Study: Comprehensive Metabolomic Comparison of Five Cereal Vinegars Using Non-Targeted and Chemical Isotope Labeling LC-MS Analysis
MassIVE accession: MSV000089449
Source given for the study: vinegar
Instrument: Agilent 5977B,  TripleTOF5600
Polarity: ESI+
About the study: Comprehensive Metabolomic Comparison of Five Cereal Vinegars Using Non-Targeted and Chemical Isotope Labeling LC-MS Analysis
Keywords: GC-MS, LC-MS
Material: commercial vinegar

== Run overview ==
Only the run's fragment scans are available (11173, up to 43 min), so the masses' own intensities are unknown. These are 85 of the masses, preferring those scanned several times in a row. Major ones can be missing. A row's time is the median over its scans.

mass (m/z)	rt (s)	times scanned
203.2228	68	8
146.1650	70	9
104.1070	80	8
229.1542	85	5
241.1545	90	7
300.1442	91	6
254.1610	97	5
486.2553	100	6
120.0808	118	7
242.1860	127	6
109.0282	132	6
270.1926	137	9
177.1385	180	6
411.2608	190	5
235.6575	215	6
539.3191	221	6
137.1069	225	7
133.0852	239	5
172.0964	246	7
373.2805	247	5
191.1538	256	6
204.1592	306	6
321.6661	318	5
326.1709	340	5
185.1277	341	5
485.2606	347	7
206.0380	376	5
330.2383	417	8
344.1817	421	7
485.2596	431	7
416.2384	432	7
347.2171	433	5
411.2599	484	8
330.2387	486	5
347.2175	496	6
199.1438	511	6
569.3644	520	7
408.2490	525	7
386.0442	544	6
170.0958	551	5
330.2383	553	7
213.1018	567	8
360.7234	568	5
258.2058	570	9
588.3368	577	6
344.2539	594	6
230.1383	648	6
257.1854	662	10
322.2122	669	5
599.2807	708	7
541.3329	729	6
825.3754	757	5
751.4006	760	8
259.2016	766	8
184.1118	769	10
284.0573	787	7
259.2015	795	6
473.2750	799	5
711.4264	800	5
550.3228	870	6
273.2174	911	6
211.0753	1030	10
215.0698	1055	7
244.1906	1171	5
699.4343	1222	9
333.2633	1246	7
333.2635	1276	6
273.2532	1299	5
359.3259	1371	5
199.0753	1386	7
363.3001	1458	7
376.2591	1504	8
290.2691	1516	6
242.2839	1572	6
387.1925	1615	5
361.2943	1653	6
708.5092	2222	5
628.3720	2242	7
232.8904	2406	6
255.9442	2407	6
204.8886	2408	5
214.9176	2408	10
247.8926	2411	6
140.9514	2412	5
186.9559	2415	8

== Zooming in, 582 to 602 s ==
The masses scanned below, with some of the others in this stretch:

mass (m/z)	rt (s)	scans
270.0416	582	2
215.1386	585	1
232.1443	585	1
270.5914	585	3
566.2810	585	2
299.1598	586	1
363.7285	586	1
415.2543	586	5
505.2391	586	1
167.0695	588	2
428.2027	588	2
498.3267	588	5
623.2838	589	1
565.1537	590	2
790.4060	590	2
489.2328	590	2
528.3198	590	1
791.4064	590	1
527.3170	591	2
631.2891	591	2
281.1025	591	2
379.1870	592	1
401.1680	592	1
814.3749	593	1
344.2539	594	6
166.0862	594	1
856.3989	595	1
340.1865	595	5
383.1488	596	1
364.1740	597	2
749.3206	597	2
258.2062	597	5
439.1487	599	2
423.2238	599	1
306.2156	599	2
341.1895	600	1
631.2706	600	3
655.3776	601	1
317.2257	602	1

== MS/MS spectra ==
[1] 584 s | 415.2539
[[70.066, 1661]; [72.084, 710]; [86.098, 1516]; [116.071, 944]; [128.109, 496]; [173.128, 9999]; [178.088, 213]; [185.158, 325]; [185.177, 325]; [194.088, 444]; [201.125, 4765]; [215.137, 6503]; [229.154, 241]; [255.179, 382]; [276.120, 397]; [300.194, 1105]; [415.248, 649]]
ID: Likely formula C19H34N4O6 ([M+H]+, ion C19H35N4O6+).
Peak formulas, by exact mass:
  70.066: C4H8N+
  116.071: C5H10NO2+
  173.128: C8H17N2O2+
  201.125: C12H15N3+•

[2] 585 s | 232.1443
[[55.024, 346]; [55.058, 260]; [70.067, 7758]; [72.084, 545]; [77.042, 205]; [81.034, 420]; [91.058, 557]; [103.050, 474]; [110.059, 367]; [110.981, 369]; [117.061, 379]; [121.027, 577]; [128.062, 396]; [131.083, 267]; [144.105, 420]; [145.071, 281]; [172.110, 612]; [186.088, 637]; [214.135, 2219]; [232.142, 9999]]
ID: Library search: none. Formula: undetermined. Mass differences fit H2O to 214.135.

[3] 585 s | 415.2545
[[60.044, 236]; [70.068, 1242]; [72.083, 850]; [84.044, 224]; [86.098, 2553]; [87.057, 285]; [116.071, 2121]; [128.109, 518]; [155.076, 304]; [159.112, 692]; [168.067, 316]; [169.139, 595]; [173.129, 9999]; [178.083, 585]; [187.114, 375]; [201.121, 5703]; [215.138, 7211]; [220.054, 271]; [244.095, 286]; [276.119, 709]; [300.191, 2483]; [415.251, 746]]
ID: Likely formula C19H34N4O6 ([M+H]+, ion C19H35N4O6+).
Peak formulas, by exact mass:
  116.071: C5H10NO2+
  159.112: C7H15N2O2+
  173.129: C8H17N2O2+
  178.083: C5H12N3O4+
  215.138: C10H19N2O3+
  276.119: C10H18N3O6+
  300.191: C14H26N3O4+
  415.251: precursor

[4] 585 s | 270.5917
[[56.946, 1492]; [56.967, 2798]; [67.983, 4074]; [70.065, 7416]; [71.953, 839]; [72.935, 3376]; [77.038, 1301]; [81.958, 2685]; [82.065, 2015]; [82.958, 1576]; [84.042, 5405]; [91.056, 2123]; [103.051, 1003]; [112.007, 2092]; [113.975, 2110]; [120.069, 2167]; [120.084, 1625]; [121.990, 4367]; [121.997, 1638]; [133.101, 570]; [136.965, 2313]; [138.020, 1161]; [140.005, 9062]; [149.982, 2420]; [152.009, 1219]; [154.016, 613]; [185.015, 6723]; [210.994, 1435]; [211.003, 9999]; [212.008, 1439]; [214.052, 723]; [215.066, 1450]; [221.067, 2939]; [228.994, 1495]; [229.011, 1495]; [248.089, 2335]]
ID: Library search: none. Formula: undetermined. Fragments with one fitting formula: 70.065 C4H8N+.

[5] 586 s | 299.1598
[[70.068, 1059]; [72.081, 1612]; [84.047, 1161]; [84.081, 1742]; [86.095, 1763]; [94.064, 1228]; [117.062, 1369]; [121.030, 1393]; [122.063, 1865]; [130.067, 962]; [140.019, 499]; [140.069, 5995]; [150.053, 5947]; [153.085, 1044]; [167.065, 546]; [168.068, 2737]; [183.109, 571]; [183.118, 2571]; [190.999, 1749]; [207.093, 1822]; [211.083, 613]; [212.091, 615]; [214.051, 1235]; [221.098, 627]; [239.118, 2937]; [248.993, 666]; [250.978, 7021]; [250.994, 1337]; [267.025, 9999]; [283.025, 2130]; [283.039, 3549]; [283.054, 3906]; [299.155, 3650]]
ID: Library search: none. Formula: undetermined. Fragments with one fitting formula: 84.081 C5H10N+, 72.081 C4H10N+.

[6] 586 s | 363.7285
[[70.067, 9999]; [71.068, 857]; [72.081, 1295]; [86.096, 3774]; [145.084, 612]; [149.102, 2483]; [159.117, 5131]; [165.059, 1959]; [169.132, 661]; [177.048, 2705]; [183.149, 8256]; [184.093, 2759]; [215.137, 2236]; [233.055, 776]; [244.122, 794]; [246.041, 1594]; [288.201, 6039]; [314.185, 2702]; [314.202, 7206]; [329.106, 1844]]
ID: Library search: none. Formula: undetermined. Fragments with one fitting formula: 159.117 C12H15+, 86.096 C5H12N+, 72.081 C4H10N+.

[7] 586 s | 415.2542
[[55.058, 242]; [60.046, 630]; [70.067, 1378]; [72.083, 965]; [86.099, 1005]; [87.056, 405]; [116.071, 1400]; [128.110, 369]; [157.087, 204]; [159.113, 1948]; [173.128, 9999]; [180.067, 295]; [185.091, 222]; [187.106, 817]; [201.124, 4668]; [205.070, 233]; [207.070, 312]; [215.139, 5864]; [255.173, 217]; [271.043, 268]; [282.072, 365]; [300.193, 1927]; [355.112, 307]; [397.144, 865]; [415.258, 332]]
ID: Likely formula C19H34N4O6 ([M+H]+, ion C19H35N4O6+).
Peak formulas, by exact mass:
  87.056: C3H7N2O+
  116.071: C5H10NO2+
  159.113: C7H15N2O2+
  173.128: C8H17N2O2+
  201.124: C9H17N2O3+
  215.139: C10H19N2O3+
  300.193: C14H26N3O4+
  415.258: precursor

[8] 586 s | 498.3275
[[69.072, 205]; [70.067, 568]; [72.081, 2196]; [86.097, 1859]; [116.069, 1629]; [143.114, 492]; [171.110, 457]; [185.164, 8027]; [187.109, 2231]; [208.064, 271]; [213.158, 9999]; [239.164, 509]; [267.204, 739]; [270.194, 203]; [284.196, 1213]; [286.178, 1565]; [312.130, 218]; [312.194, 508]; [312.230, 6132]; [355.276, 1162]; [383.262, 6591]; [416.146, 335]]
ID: Likely formula C24H43N5O6 ([M+H]+, ion C24H44N5O6+). Likely class: Polypeptides.
Peak formulas, by exact mass:
  72.081: C4H10N+
  86.097: C5H12N+
  187.109: C8H15N2O3+
  239.164: C14H23O3+
  267.204: C10H27N4O4+
  284.196: C14H26N3O3+
  355.276: C23H35N2O+

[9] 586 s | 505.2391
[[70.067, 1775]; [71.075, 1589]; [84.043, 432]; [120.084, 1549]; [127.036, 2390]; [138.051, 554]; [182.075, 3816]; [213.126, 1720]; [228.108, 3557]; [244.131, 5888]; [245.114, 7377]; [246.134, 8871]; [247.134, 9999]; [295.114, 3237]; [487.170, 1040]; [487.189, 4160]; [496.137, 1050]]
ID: Ion formula probably C23H38KN4O6+. This ion alone may not settle the call.
Peak formulas, by exact mass:
  213.126: C10H22KO2+
  246.134: C11H20NO5+
  247.134: C15H19O3+

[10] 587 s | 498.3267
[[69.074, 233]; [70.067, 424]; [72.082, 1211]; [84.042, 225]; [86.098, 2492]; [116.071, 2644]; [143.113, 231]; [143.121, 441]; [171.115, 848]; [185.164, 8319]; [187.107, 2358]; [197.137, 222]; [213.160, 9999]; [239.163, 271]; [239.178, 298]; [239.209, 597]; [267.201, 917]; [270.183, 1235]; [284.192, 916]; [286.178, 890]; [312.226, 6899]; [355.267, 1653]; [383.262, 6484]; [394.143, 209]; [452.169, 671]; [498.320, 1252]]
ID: Likely formula C24H43N5O6 ([M+H]+, ion C24H44N5O6+). Likely class: Polypeptides.
Peak formulas, by exact mass:
  72.082: C4H10N+
  116.071: C5H10NO2+
  213.160: C11H21N2O2+
  284.192: C9H26N5O5+
  312.226: C11H30N5O5+

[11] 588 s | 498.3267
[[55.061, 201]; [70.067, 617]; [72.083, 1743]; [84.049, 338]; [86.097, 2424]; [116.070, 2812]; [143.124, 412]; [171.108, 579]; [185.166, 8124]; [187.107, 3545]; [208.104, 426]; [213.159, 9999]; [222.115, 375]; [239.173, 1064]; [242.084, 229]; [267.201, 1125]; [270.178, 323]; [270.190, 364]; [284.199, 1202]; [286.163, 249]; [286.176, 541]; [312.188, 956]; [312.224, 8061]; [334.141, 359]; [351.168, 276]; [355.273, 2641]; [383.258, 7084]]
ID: Likely formula C24H43N5O6 ([M+H]+, ion C24H44N5O6+). Likely class: Polypeptides.
Peak formulas, by exact mass:
  86.097: C5H12N+
  116.070: C5H10NO2+
  185.166: C10H21N2O+
  187.107: C8H15N2O3+
  208.104: C5H14N5O4+
  213.159: C11H21N2O2+
  239.173: C8H23N4O4+
  267.201: C10H27N4O4+
  286.176: C13H24N3O4+
  312.188: C10H26N5O6+
  312.224: C11H30N5O5+
  383.258: C23H33N3O2+•

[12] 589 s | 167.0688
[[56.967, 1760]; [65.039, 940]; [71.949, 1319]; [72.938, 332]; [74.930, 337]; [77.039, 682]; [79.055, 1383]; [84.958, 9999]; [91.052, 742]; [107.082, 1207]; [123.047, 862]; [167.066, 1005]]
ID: Ion formula probably C9H11O3+. Possibly formed in the source. Some main peaks are unassigned, so the spectrum may be mixed.

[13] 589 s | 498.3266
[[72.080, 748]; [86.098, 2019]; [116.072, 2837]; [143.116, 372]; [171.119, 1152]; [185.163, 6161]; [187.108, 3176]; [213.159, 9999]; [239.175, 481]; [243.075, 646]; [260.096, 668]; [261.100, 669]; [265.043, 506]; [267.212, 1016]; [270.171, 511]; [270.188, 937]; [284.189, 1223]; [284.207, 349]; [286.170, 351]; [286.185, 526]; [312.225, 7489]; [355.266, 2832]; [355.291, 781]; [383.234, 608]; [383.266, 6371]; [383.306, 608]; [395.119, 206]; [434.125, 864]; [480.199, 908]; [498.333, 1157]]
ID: Likely formula C24H43N5O6 ([M+H]+, ion C24H44N5O6+). Likely class: Polypeptides.
Peak formulas, by exact mass:
  72.080: C4H10N+
  86.098: C5H12N+
  187.108: C8H15N2O3+
  239.175: C13H23N2O2+
  267.212: C20H27+
  312.225: C11H30N5O5+
  383.234: C23H31N2O3+
  383.266: C19H35N4O4+
  498.333: precursor

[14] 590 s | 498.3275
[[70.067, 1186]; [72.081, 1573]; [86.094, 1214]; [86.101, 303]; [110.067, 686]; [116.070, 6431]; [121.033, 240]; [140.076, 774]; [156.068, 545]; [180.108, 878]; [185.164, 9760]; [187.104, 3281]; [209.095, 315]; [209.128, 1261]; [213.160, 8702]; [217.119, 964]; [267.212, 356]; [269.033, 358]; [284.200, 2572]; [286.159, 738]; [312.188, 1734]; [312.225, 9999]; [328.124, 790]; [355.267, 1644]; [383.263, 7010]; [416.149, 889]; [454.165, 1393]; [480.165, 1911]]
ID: Likely formula C24H43N5O6 ([M+H]+, ion C24H44N5O6+). Likely class: Polypeptides.
Peak formulas, by exact mass:
  72.081: C4H10N+
  116.070: C5H10NO2+
  209.128: C11H17N2O2+
  213.160: C11H21N2O2+
  217.119: C9H17N2O4+
  312.188: C10H26N5O6+
  312.225: C11H30N5O5+
  328.124: C12H18N5O6+

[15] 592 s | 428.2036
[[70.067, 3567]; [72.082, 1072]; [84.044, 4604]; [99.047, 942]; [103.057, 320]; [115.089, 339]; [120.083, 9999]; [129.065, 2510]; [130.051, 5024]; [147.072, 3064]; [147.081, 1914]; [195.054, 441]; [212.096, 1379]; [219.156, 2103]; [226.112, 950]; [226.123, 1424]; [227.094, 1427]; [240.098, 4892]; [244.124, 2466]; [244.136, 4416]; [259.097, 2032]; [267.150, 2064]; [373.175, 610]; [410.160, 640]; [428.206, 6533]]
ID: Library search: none. Formula: undetermined. Fragments with one fitting formula: 130.051 C5H8NO3+, 129.065 C5H9N2O2+, 84.044 C4H6NO+.

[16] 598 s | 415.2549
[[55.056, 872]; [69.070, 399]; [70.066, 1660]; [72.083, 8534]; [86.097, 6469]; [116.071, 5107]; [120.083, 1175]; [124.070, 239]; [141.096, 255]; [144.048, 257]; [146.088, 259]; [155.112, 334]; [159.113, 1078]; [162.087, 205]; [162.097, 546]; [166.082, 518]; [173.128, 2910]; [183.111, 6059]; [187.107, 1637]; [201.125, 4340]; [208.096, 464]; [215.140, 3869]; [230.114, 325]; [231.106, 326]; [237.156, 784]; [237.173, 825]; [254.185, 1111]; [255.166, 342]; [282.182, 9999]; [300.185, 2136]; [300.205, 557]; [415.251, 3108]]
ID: Likely formula C19H34N4O6 ([M+H]+, ion C19H35N4O6+). Likely class: Polypeptides.
Candidates for C19H34N4O6 [M+H]+, with the chance of each:
  CCC(C)C(N)C(=O)NC(CO)C(=O)NC(C(=O)N1CCCC1C(=O)O)C(C)C (in silico) (0.16)
  other (0.84)
Peak formulas, by exact mass:
  70.066: C4H8N+
  86.097: C5H12N+
  116.071: C5H10NO2+
  159.113: C7H15N2O2+
  166.082: C4H12N3O4+
  173.128: C8H17N2O2+
  187.107: C8H15N2O3+
  201.125: C9H17N2O3+
  215.140: C10H19N2O3+
  237.156: C8H21N4O4+
  282.182: C14H24N3O3+
  300.185: C18H24N2O2+•

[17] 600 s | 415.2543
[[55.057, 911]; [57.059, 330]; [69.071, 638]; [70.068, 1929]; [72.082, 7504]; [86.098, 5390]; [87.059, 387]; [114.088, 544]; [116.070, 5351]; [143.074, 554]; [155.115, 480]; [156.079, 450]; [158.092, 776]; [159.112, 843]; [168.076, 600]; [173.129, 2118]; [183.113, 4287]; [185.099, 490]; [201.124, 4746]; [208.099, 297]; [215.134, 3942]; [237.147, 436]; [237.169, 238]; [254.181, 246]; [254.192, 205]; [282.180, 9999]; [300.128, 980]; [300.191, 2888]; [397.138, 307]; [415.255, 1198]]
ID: Likely formula C19H34N4O6 ([M+H]+, ion C19H35N4O6+). Likely class: Polypeptides.
Candidates for C19H34N4O6 [M+H]+, with the chance of each:
  CCC(C)C(N)C(=O)NC(CO)C(=O)NC(C(=O)N1CCCC1C(=O)O)C(C)C (in silico) (0.16)
  other (0.84)
Peak formulas, by exact mass:
  116.070: C5H10NO2+
  158.092: C6H12N3O2+
  159.112: C7H15N2O2+
  168.076: C7H10N3O2+
  173.129: C8H17N2O2+
  183.113: C9H15N2O2+
  201.124: C9H17N2O3+
  282.180: C14H24N3O3+
  300.191: C14H26N3O4+
  415.255: precursor

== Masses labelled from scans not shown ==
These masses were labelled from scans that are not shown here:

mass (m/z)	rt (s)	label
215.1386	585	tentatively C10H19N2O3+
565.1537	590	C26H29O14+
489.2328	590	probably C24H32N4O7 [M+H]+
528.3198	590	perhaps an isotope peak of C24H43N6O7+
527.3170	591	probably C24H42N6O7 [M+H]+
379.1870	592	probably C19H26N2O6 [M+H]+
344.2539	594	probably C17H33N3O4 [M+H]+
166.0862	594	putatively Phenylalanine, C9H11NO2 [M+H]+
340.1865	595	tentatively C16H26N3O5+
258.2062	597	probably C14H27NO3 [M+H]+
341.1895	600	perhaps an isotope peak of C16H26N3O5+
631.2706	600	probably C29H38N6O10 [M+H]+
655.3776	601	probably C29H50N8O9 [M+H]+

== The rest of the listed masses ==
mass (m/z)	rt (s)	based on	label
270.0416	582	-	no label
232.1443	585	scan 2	no label
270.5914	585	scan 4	no label
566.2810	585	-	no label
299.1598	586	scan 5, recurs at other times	no label (perhaps background, or a peak's tail)
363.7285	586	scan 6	no label
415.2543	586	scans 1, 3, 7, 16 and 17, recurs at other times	probably C19H34N4O6 [M+H]+ (perhaps background, or a peak's tail)
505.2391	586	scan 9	tentatively C23H38KN4O6+
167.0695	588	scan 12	tentatively C9H11O3+ (the spectrum may be mixed)
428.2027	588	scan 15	no label
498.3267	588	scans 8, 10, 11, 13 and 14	probably C24H43N5O6 [M+H]+
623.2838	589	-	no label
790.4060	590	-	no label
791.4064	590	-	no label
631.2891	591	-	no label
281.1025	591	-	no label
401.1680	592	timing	probably [M+Na]+ of the molecule that gives 379.1870 (C19H26N2O6)
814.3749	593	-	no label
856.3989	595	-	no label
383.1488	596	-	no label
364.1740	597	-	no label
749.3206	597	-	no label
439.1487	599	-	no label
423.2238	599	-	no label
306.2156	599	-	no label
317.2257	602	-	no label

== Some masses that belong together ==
- At 592 s, 2 masses probably come from one molecule, C19H26N2O6: 379.1870 [M+H]+ and 401.1680 [M+Na]+.